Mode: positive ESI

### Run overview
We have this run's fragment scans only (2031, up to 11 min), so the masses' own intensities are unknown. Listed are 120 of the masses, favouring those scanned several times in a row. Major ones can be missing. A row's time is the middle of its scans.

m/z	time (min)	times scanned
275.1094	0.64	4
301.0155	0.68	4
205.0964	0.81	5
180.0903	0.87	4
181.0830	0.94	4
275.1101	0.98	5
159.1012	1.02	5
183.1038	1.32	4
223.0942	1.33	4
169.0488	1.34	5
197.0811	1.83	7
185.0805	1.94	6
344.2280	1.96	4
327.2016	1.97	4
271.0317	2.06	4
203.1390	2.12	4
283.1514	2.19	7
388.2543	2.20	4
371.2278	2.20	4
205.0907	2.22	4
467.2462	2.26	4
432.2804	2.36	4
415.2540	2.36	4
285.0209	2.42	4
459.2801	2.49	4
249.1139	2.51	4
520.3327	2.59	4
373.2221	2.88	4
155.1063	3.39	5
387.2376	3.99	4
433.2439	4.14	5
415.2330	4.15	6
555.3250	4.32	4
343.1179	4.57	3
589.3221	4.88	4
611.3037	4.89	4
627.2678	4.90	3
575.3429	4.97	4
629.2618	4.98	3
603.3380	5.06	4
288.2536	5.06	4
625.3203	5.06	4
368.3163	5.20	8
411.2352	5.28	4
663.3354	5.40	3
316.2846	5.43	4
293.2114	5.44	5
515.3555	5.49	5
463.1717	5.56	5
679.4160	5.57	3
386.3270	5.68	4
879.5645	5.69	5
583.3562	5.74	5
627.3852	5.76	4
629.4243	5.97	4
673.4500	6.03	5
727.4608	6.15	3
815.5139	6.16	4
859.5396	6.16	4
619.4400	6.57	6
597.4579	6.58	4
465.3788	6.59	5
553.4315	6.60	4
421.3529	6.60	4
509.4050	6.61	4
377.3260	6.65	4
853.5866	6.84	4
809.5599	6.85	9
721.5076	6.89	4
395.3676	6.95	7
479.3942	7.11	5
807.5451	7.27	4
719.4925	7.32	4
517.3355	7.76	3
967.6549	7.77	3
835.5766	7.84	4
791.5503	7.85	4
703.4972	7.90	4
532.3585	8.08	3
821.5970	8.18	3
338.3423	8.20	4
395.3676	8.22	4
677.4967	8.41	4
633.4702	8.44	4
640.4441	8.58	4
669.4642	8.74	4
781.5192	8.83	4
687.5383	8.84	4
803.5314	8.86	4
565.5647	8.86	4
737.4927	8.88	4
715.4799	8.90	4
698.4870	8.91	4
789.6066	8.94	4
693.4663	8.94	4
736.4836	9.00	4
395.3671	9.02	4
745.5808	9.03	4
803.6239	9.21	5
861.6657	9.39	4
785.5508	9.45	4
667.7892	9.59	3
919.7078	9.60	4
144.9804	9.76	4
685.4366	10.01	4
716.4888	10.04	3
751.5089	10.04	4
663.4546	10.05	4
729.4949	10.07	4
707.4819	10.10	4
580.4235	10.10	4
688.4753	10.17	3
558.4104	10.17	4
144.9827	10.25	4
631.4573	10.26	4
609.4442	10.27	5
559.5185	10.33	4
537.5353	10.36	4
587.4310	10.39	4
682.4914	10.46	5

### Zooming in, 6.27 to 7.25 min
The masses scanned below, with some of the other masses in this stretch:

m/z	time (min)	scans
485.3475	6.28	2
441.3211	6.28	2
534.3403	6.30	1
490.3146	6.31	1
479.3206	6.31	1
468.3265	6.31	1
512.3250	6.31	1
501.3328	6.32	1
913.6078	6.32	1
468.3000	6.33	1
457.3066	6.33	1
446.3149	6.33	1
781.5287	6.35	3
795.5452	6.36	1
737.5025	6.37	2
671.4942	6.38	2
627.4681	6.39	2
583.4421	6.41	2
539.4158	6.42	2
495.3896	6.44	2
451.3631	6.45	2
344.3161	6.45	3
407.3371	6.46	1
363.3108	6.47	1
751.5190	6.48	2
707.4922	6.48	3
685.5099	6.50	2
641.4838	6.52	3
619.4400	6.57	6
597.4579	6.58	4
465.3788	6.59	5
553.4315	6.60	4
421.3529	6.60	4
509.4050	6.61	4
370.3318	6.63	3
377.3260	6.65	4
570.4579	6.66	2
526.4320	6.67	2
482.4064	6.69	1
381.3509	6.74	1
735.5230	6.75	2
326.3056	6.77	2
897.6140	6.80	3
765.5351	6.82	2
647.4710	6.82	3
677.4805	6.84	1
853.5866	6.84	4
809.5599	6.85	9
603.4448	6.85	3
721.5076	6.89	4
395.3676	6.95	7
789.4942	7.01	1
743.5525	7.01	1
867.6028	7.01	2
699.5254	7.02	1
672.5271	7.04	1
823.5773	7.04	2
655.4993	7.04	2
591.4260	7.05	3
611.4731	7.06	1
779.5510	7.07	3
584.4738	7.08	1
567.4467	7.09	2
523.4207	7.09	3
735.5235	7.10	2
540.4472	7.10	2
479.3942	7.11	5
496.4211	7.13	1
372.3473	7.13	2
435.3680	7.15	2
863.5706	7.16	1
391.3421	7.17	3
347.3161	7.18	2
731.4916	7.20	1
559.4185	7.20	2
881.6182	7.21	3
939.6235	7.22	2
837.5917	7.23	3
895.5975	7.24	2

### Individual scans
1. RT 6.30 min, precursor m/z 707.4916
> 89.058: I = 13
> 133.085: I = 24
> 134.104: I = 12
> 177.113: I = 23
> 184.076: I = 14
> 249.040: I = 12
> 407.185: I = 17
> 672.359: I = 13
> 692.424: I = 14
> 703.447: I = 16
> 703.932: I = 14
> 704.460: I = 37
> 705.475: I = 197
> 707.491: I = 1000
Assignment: Ion formula probably C46H69NaO2P+. A better scan would help confirm this.

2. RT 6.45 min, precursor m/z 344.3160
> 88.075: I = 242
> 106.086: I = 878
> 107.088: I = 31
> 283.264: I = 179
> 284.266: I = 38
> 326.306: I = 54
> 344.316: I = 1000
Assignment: [M+H]+ of C20H41NO3; probably N,N-bis(2-hydroxyethyl)hexadecanamide, CCCCCCCCCCCCCCCC(=O)N(CCO)CCO or a near isomer. Confidence 0.78. Likely class: Fatty Acyls.
Fragment ions: 88.075: C4H10NO+; 106.086: C4H12NO2+; 283.264: C18H35O2+ (C2H7NO lost); 326.306: C20H40NO2+ (H2O lost); 344.316: precursor

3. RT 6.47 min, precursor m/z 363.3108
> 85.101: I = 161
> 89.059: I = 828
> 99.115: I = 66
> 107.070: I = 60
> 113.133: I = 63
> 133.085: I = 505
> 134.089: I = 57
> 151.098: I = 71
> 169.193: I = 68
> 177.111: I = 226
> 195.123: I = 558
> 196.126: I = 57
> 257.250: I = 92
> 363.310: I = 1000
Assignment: [M+H]+ of C20H42O5; a weak lead is 3,6,9,12-Tetraoxatetracosan-1-ol, CCCCCCCCCCCCOCCOCCOCCOCCO or something close to it. A better scan would help confirm this. Confidence 0.54.
Fragment ions: 85.101: C6H13+; 107.070: C4H11O3+; 195.123: C8H19O5+; 363.310: precursor
Structure candidates for C20H42O5 [M+H]+, most likely first: 3,6,9,12-Tetraoxatetracosan-1-ol, CCCCCCCCCCCCOCCOCCOCCOCCO (0.34); 2-[2-[2-[2-(2-methylundecoxy)ethoxy]ethoxy]ethoxy]ethanol, CCCCCCCCCC(C)COCCOCCOCCOCCO (0.03); not listed (0.63)

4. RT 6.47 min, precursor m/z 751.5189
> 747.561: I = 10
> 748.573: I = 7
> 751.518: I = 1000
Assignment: The ion is C37H76NaO13+. This ion alone may not settle the call.

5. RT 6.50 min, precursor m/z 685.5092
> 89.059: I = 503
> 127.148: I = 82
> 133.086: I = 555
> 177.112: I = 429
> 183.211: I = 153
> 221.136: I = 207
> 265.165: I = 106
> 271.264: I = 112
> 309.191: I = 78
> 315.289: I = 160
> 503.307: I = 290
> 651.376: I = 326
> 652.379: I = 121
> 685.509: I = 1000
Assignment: [M+H]+ of C35H72O12; a weak lead is CCCCCCCCCCCCCOCCOCCOCCOCCOCCOCCOCCOCCOCCOCCOCCO or something close to it. Confidence 0.51. Likely class: Organooxygen compounds.
Fragment ions: 89.059: C4H9O2+; 127.148: C9H19+; 133.086: C6H13O3+; 177.112: C8H17O4+; 183.211: C13H27+; 309.191: C14H29O7+; 315.289: C19H39O3+; 503.307: C22H47O12+; 685.509: precursor
Structure candidates for C35H72O12 [M+H]+, most likely first: CCCCCCCCCCCCCOCCOCCOCCOCCOCCOCCOCCOCCOCCOCCOCCO (0.37); CC(C)CCCCCCCCCCOCCOCCOCCOCCOCCOCCOCCOCCOCCOCCOCCO (0.04); not listed (0.59)

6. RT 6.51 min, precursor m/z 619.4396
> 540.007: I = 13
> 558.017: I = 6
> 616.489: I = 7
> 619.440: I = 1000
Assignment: Ion formula probably C31H64NaO10+. This ion alone may not settle the call.

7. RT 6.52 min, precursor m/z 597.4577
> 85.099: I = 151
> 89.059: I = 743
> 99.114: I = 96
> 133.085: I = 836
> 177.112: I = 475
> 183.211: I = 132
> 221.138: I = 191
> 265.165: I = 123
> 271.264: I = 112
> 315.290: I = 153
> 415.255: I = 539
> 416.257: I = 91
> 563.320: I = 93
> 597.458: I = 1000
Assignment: Ion C31H65O10+, likely [M+H]+ of C31H64O10; structure open. Confidence 0.84. Likely class: Organooxygen compounds.
Fragment ions: 89.059: C4H9O2+; 133.085: C6H13O3+; 177.112: C8H17O4+; 183.211: C13H27+; 221.138: C10H21O5+; 597.458: precursor
Structure candidates for C31H64O10 [M+H]+, most likely first: CCCCCCCCCCCCCOCCOCCOCCOCCOCCOCCOCCOCCOCCO (0.35); CCCCCCCCCCC(C)COCCOCCOCCOCCOCCOCCOCCOCCOCCO (0.04); CC(C)CCCCCCCCCCOCCOCCOCCOCCOCCOCCOCCOCCOCCO (0.04); CCCCCCCC(CCCCC)OCCOCCOCCOCCOCCOCCOCCOCCOCCO (0.03); not listed (0.54)

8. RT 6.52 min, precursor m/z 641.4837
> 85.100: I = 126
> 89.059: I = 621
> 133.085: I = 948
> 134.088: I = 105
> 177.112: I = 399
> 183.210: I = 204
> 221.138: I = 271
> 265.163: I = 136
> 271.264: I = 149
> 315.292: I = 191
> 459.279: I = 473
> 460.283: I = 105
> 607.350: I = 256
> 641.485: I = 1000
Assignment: [M+H]+ of C33H68O11; a weak lead is C13-Alcohol-10-ethoxylate, CCCCCCCCCCCCCOCCOCCOCCOCCOCCOCCOCCOCCOCCOCCO or something close to it. Confidence 0.51. Likely class: Organooxygen compounds.
Fragment ions: 89.059: C4H9O2+; 133.085: C6H13O3+; 177.112: C8H17O4+; 183.210: C13H27+; 221.138: C10H21O5+; 265.163: C12H25O6+; 459.279: C20H43O11+; 641.485: precursor
Structure candidates for C33H68O11 [M+H]+, most likely first: C13-Alcohol-10-ethoxylate, CCCCCCCCCCCCCOCCOCCOCCOCCOCCOCCOCCOCCOCCOCCO (0.34); CC(C)CCCCCCCCCCOCCOCCOCCOCCOCCOCCOCCOCCOCCOCCO (0.03); not listed (0.63)

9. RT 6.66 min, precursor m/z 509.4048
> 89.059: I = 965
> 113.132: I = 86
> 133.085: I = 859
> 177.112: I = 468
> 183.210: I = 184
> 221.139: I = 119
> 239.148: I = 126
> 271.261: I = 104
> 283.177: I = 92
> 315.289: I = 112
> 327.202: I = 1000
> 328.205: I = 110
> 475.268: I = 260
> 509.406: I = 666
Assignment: Ion C27H57O8+, likely [M+H]+ of C27H56O8; structure open. Confidence 0.89.
Fragment ions: 113.132: C8H17+; 183.210: C13H27+; 239.148: C10H23O6+; 271.261: C17H35O2+; 315.289: C19H39O3+; 327.202: C14H31O8+; 509.406: precursor
Structure candidates for C27H56O8 [M+H]+, most likely first: CCCCCCCCCCCCCOCCOCCOCCOCCOCCOCCOCCO (0.27); CC(C)CCCCCCCCCCOCCOCCOCCOCCOCCOCCOCCO (0.11); not listed (0.62)

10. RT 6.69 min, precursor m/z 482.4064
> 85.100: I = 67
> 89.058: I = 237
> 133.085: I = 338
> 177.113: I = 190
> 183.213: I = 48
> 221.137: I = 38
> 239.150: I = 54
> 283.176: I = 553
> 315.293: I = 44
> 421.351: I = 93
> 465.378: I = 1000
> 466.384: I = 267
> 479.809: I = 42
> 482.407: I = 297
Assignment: Ion C25H56NO7+, likely [M+NH4]+ of C25H52O7; structure open. Confidence 0.87. Likely class: Organooxygen compounds. A better scan would help confirm this.
Fragment ions: 283.176: C12H27O7+; 421.351: C23H49O6+ (C2H7NO lost); 465.378: C25H53O7+ (NH3 lost)
Structure candidates for C25H52O7 [M+NH4]+, most likely first: CCCCCCCCCCCCCOCCOCCOCCOCCOCCOCCO (0.18); CCCCCCCCCCCC(C)OCCOCCOCCOCCOCCOCCO (in silico) (0.08); not listed (0.74)

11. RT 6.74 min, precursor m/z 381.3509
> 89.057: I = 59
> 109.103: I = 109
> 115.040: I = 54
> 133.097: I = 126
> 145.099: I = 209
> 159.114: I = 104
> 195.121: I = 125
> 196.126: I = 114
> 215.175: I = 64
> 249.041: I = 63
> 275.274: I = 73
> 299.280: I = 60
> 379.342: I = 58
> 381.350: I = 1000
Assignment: Ion formula probably C28H45+. A better scan would help confirm this.

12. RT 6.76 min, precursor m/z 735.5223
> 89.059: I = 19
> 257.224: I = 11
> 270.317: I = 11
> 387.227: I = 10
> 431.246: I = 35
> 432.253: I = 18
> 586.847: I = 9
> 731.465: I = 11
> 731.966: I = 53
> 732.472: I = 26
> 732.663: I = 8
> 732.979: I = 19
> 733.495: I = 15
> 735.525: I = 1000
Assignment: No formula scored well. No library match.

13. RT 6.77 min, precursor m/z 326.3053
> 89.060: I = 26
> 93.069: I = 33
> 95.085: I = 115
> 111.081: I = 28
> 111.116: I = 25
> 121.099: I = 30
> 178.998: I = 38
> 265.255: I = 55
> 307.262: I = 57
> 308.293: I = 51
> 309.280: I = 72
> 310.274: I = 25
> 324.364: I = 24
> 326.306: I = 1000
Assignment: The ion is C20H40NO2+.

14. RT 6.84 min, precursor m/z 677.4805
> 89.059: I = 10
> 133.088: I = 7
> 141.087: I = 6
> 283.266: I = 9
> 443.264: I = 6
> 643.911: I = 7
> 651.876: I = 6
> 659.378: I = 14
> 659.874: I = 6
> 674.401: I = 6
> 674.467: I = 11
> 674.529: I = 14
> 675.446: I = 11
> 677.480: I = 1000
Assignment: Ion formula probably C34H70NaO11+. This ion alone may not settle the call.

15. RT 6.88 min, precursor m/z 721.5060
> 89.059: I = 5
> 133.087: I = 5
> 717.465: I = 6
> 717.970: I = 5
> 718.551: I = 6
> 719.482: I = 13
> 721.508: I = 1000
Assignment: Ion formula probably C36H74NaO12+. This ion alone may not settle the call.

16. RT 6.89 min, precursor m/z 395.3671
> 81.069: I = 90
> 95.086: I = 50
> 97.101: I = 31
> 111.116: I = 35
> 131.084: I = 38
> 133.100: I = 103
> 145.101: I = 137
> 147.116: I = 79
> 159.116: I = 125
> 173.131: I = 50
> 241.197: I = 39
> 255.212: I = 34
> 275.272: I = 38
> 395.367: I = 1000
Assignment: Ion formula probably C29H47+. Confidence 0.88. Likely class: Steroids and steroid derivatives.
Fragment ions: 81.069: C6H9+; 95.086: C7H11+; 97.101: C7H13+; 111.116: C8H15+; 133.100: C10H13+; 145.101: C11H13+; 147.116: C11H15+; 159.116: C12H15+; 275.272: C20H35+; 395.367: precursor
Structure candidates, most likely first: Ikshusterol, CCC(CCC(C)C1CCC2C3C(O)C=C4CC(O)CCC4(C)C3CCC12C)C(C)C as [M+H-2H2O]+ (0.19); Stigmast-4-ene-3,6-diol, CCC(CCC(C)C1CCC2C3CC(O)C4=CC(O)CCC4(C)C3CCC12C)C(C)C as [M+H-2H2O]+ (0.04); CCC(CCC(C)C1CCC2C3C=CC4=CC=CCC4(C)C3CCC12C)C(C)C as [M+H]+ (0.04); not listed (0.73)

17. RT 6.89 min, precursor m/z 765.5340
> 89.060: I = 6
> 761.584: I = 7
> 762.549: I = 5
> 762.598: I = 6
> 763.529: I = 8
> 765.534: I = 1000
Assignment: Ion formula probably C38H78NaO13+. This ion alone may not settle the call.

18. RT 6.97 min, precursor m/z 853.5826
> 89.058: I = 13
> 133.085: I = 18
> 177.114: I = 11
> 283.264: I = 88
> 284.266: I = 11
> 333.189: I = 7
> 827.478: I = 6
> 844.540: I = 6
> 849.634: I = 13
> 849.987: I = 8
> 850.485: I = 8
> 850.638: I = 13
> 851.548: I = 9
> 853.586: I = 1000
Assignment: Ion formula probably C42H86NaO15+. This ion alone may not settle the call.

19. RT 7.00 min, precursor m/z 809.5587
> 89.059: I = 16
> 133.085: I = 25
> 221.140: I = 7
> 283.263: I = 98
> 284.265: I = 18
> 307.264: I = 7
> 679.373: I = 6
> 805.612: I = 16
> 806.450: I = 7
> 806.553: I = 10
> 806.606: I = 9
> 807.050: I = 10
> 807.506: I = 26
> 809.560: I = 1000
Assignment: Ion C40H82NaO14+, likely [M+Na]+ of C40H82O14; structure open. This ion alone may not settle the call. Confidence 0.72.
Fragment ions: 89.059: C4H9O2+; 133.085: C6H13O3+; 283.263: C18H35O2+; 809.560: precursor

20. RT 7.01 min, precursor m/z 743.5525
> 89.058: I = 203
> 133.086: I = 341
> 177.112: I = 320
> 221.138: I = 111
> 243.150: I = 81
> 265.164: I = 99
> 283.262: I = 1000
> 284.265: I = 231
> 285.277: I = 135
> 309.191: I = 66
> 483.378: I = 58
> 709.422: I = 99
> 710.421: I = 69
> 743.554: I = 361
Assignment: Ion formula probably C38H79O13+. Confidence 0.72.
Fragment ions: 133.086: C6H13O3+; 177.112: C8H17O4+; 221.138: C10H21O5+; 265.164: C12H25O6+; 283.262: C18H35O2+; 285.277: C18H37O2+; 309.191: C14H29O7+; 743.554: precursor
Structure candidates for C38H78O13 [M+H]+, most likely first: CCCCCCCCCCCCCCOCCOCCOCCOCCOCCOCCOCCOCCOCCOCCOCCOCCO (0.39); not listed (0.61)

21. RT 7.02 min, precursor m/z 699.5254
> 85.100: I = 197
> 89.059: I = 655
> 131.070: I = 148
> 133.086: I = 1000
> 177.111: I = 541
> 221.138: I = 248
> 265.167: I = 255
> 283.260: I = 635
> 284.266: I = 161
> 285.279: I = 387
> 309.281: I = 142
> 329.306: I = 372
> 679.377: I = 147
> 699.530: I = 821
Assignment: By mass alone: 133.086 C6H13O3+. No formula scored well. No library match.

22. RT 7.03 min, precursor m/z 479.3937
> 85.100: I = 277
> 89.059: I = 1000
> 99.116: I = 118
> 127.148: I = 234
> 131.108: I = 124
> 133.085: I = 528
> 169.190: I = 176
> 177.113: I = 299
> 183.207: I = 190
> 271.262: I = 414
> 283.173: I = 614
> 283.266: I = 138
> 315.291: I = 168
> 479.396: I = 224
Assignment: Ion C26H55O7+, likely [M+H]+ of C26H54O7; structure open. A better scan would help confirm this. Confidence 0.74.
Fragment ions: 85.100: C6H13+; 99.116: C7H15+; 127.148: C9H19+; 271.262: C17H35O2+; 283.173: C12H27O7+; 479.396: precursor
Structure candidates for C26H54O7 [M+H]+, most likely first: 3,6,9,12,15,18-Hexaoxadotriacontan-1-ol, CCCCCCCCCCCCCCOCCOCCOCCOCCOCCOCCO (0.28); CCCCCCCCCCOCCOCCOCCOCCOCCOCCCCCCO (0.03); not listed (0.69)

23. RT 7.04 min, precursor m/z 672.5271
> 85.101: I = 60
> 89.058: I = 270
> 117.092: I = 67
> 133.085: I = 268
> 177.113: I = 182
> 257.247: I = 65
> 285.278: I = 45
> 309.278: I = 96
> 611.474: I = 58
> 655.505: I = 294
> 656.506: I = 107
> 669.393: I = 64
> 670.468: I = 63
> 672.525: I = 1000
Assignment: Ion formula probably C34H74NO11+. A better scan would help confirm this.

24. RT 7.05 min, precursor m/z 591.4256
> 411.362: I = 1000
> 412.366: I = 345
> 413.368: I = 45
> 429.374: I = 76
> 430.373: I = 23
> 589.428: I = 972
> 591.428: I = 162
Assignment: Ion C35H59O7+, likely [M+H]+ of C35H58O7; structure open.

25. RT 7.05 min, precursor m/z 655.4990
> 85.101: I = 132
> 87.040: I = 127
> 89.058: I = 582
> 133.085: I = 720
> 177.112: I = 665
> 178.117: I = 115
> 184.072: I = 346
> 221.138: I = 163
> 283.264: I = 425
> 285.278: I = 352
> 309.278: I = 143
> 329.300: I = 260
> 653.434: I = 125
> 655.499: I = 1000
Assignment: By mass alone: 85.101 C6H13+. No formula scored well. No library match.

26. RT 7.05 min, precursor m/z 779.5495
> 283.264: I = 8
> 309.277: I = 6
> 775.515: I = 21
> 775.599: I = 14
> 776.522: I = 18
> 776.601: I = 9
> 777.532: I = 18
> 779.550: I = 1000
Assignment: Ion formula probably C39H80NaO13+. This ion alone may not settle the call.

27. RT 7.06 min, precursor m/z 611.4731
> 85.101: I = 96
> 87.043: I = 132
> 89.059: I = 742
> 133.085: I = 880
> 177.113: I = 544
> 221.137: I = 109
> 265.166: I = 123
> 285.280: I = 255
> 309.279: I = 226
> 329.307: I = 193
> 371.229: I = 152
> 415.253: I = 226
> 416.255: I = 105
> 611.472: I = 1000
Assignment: [M+H]+ of C32H66O10; a weak lead is CCCCCCCCCCCCCCOCCOCCOCCOCCOCCOCCOCCOCCOCCO or something close to it. Confidence 0.70. Likely class: Organooxygen compounds.
Fragment ions: 85.101: C6H13+; 87.043: C4H7O2+; 89.059: C4H9O2+; 133.085: C6H13O3+; 221.137: C10H21O5+; 309.279: C20H37O2+; 415.253: C18H39O10+; 611.472: precursor

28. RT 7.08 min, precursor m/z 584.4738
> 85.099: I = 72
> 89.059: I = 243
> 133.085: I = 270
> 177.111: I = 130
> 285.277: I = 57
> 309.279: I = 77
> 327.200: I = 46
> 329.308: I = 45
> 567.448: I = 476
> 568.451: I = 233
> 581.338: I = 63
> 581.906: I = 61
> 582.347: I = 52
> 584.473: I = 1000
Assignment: Ion formula probably C30H66NO9+. A better scan would help confirm this.

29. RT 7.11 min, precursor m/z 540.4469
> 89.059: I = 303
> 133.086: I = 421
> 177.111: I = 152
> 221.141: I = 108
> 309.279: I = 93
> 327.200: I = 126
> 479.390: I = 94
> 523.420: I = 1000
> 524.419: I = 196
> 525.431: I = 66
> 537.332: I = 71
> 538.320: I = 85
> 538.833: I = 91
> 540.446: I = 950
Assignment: Ion C28H62NO8+, likely [M+NH4]+ of C28H58O8; structure open. Confidence 0.89. Likely class: Organooxygen compounds.
Fragment ions: 327.200: C14H31O8+; 523.420: C28H59O8+ (NH3 lost); 540.446: precursor
Structure candidates for C28H58O8 [M+NH4]+, most likely first: CCCCCCCCCCCCCCOCCOCCOCCOCCOCCOCCOCCO (0.52); not listed (0.48)

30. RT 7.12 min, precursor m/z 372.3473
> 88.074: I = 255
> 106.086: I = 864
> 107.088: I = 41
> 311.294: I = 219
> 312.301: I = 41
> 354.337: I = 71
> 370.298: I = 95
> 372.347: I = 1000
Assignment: [M+H]+ of C22H45NO3; probably N,N-bis(2-hydroxyethyl)octadecanamide, CCCCCCCCCCCCCCCCCC(=O)N(CCO)CCO or a near isomer. Confidence 0.77. Likely class: Fatty Acyls.
Fragment ions: 106.086: C4H12NO2+; 311.294: C20H39O2+ (C2H7NO lost); 354.337: C22H44NO2+ (H2O lost); 372.347: precursor

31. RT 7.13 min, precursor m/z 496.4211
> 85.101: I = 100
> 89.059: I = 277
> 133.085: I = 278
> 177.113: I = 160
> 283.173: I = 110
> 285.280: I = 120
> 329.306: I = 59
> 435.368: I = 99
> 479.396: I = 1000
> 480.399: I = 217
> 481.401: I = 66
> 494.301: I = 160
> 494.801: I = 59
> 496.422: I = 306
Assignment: Appears at about the same time as scan 22, and the two masses fit one molecule, C26H54O7, as [M+H]+ there and [M+NH4]+ here. The ion is then C26H58NO7+.

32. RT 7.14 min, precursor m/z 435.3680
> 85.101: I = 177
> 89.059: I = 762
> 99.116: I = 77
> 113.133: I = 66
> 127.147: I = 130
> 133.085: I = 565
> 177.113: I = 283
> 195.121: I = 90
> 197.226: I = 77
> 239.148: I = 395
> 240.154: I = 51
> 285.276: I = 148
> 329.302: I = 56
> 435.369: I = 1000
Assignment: Ion C24H51O6+, likely [M+H]+ of C24H50O6; structure open. A better scan would help confirm this. Confidence 0.81.
Fragment ions: 85.101: C6H13+; 99.116: C7H15+; 113.133: C8H17+; 127.147: C9H19+; 197.226: C14H29+; 239.148: C10H23O6+; 435.369: precursor
Structure candidates for C24H50O6 [M+H]+, most likely first: CCCCCCCCCCCCCCOCCOCCOCCOCCOCCO (0.31); CCCCCCCCOCCOCCOCCOCCOCCOCCCCCC (0.14); not listed (0.55)

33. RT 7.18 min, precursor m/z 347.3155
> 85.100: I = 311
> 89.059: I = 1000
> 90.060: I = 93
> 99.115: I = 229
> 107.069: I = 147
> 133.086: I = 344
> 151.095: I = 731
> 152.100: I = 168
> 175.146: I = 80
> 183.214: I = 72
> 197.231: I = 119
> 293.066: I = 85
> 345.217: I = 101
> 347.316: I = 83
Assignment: Ion C20H43O4+, likely [M+H]+ of C20H42O4; structure open. A better scan would help confirm this. Confidence 0.85.
Fragment ions: 107.069: C4H11O3+; 151.095: C6H15O4+; 347.316: precursor
Structure candidates for C20H42O4 [M+H]+, most likely first: 2-[2-(2-tetradecoxyethoxy)ethoxy]ethanol, CCCCCCCCCCCCCCOCCOCCOCCO (0.34); 2-[2-(2-tetradecan-5-yloxyethoxy)ethoxy]ethanol, CCCCCCCCCC(CCCC)OCCOCCOCCO (0.03); not listed (0.63)

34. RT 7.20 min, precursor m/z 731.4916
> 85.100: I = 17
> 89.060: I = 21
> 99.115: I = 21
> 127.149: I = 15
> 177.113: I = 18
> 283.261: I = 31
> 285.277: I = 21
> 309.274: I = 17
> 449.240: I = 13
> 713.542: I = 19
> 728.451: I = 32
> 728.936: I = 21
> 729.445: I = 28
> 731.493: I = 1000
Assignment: By mass alone: 89.060 C4H9O2+. No formula scored well. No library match.

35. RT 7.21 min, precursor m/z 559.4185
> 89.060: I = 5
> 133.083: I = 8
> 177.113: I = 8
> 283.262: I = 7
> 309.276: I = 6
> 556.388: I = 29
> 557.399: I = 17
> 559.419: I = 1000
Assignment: Ion formula probably C29H60NaO8+. A better scan would help confirm this.

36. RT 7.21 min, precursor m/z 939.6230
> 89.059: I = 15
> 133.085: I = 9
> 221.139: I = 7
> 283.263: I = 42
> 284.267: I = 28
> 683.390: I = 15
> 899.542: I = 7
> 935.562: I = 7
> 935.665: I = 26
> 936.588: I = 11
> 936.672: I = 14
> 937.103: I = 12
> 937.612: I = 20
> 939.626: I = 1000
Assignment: By mass alone: 133.085 C6H13O3+, 89.059 C4H9O2+. No formula scored well. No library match.

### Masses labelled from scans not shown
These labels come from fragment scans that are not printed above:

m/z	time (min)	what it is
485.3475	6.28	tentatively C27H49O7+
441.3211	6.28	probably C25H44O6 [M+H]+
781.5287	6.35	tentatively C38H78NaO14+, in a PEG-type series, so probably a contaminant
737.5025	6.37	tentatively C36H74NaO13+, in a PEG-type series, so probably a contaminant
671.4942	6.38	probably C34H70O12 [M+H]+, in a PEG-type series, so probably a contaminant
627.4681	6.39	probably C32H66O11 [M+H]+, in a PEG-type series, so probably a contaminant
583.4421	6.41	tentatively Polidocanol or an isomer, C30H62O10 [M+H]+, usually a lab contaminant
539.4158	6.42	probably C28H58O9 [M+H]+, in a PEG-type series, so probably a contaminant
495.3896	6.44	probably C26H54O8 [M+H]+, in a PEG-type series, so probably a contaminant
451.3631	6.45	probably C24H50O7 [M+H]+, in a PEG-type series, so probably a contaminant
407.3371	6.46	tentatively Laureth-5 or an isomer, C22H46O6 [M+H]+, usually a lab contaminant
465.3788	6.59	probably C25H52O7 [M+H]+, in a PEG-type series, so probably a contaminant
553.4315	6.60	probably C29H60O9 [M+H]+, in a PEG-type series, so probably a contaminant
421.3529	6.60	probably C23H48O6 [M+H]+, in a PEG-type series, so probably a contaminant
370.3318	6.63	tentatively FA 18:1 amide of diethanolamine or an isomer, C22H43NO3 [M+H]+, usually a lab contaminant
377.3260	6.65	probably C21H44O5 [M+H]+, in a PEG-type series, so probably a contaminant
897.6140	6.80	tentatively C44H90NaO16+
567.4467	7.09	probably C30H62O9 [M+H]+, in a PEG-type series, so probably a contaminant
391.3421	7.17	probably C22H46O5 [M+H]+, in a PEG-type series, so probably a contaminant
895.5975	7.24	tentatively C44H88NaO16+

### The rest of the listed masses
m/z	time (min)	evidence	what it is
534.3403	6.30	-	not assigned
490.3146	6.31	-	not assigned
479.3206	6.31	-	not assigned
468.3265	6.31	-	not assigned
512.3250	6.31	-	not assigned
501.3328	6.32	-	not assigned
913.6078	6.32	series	likely a PEG-type polymer or detergent, one of a series 44.026 Da apart in neutral mass
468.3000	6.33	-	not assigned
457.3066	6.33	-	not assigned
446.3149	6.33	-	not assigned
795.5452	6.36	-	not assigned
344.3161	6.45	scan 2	likely N,N-bis(2-hydroxyethyl)hexadecanamide or an isomer, C20H41NO3 [M+H]+, usually a lab contaminant
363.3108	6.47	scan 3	tentatively 3,6,9,12-Tetraoxatetracosan-1-ol or an isomer, C20H42O5 [M+H]+, usually a lab contaminant
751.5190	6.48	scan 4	probably C37H76NaO13+
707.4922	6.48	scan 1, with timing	tentatively C46H69NaO2P+, though it may just be [M+Na]+ of the molecule that gives 685.5099 (C35H72O12), usually a lab contaminant
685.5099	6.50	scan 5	tentatively CCCCCCCCCCCCCOCCOCCOCCOCCOCCOCCOCCOCCOCCOCCOCCO or an isomer, C35H72O12 [M+H]+, usually a lab contaminant
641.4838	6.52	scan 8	tentatively C13-Alcohol-10-ethoxylate or an isomer, C33H68O11 [M+H]+, usually a lab contaminant
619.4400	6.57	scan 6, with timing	probably [M+Na]+ of the molecule that gives 597.4579 (C31H64O10), in a PEG-type series, so probably a contaminant
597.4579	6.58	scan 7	probably C31H64O10 [M+H]+, in a PEG-type series, so probably a contaminant
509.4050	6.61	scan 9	probably C27H56O8 [M+H]+, in a PEG-type series, so probably a contaminant
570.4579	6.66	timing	probably [M+NH4]+ of the molecule that gives 553.4315 (C29H60O9), in a PEG-type series, so probably a contaminant
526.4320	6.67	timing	probably [M+NH4]+ of the molecule that gives 509.4050 (C27H56O8), in a PEG-type series, so probably a contaminant
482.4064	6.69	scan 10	probably C25H52O7 [M+NH4]+
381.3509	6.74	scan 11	tentatively C28H45+
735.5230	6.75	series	likely a PEG-type polymer or detergent, one of a series 44.026 Da apart in neutral mass
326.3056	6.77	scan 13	probably C20H40NO2+
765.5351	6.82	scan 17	tentatively C38H78NaO13+
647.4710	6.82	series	likely a PEG-type polymer or detergent, one of a series 44.026 Da apart in neutral mass
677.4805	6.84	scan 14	tentatively C34H70NaO11+
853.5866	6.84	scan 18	tentatively C42H86NaO15+
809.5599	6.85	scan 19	probably C40H82O14 [M+Na]+
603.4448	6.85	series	likely a PEG-type polymer or detergent, one of a series 44.026 Da apart in neutral mass
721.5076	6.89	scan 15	tentatively C36H74NaO12+
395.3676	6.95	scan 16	tentatively C29H47+
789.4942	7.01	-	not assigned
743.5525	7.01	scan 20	tentatively C38H79O13+, in a PEG-type series, so probably a contaminant
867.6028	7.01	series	likely a PEG-type polymer or detergent, one of a series 44.026 Da apart in neutral mass
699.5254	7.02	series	likely a PEG-type polymer or detergent, one of a series 44.026 Da apart in neutral mass
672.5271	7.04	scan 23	tentatively C34H74NO11+
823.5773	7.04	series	likely a PEG-type polymer or detergent, one of a series 44.026 Da apart in neutral mass
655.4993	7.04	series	likely a PEG-type polymer or detergent, one of a series 44.026 Da apart in neutral mass
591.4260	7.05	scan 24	probably C35H58O7 [M+H]+
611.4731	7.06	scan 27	tentatively CCCCCCCCCCCCCCOCCOCCOCCOCCOCCOCCOCCOCCOCCO or an isomer, C32H66O10 [M+H]+, usually a lab contaminant
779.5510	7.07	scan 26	tentatively C39H80NaO13+, in a PEG-type series, so probably a contaminant
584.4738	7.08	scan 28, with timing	probably [M+NH4]+ of the molecule that gives 567.4467 (C30H62O9), in a PEG-type series, so probably a contaminant
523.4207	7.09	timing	probably [M+H]+ of the molecule that gives 540.4472 (C28H58O8)
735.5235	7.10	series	likely a PEG-type polymer or detergent, one of a series 44.026 Da apart in neutral mass
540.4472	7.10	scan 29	probably C28H58O8 [M+NH4]+
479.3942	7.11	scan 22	probably C26H54O7 [M+H]+, in a PEG-type series, so probably a contaminant
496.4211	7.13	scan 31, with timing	probably [M+NH4]+ of the molecule that gives 479.3942 (C26H54O7), in a PEG-type series, so probably a contaminant
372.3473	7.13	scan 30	likely N,N-bis(2-hydroxyethyl)octadecanamide or an isomer, C22H45NO3 [M+H]+, usually a lab contaminant
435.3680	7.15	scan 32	probably C24H50O6 [M+H]+, in a PEG-type series, so probably a contaminant
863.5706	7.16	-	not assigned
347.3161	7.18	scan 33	probably C20H42O4 [M+H]+, in a PEG-type series, so probably a contaminant
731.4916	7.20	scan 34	not assigned
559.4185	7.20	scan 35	tentatively C29H60NaO8+, in a PEG-type series, so probably a contaminant
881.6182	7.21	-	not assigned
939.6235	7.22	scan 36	not assigned
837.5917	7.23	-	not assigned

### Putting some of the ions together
- At 6.58 min, 2 masses probably come from one molecule, C31H64O10, in a PEG-type series, so probably a contaminant: 597.4579 [M+H]+ and 619.4400 [M+Na]+.
- At 6.60 min, 2 masses probably come from one molecule, C29H60O9, in a PEG-type series, so probably a contaminant: 553.4315 [M+H]+ and 570.4579 [M+NH4]+.
- At 6.61 min, 2 masses probably come from one molecule, C27H56O8, in a PEG-type series, so probably a contaminant: 509.4050 [M+H]+ and 526.4320 [M+NH4]+.
- At 7.09 min, 2 masses probably come from one molecule, C30H62O9, in a PEG-type series, so probably a contaminant: 567.4467 [M+H]+ and 584.4738 [M+NH4]+.
- At 7.10 min, 2 masses probably come from one molecule, C28H58O8: 540.4472 [M+NH4]+ and 523.4207 [M+H]+.
- At 7.11 min, 2 masses probably come from one molecule, C26H54O7, in a PEG-type series, so probably a contaminant: 479.3942 [M+H]+ and 496.4211 [M+NH4]+.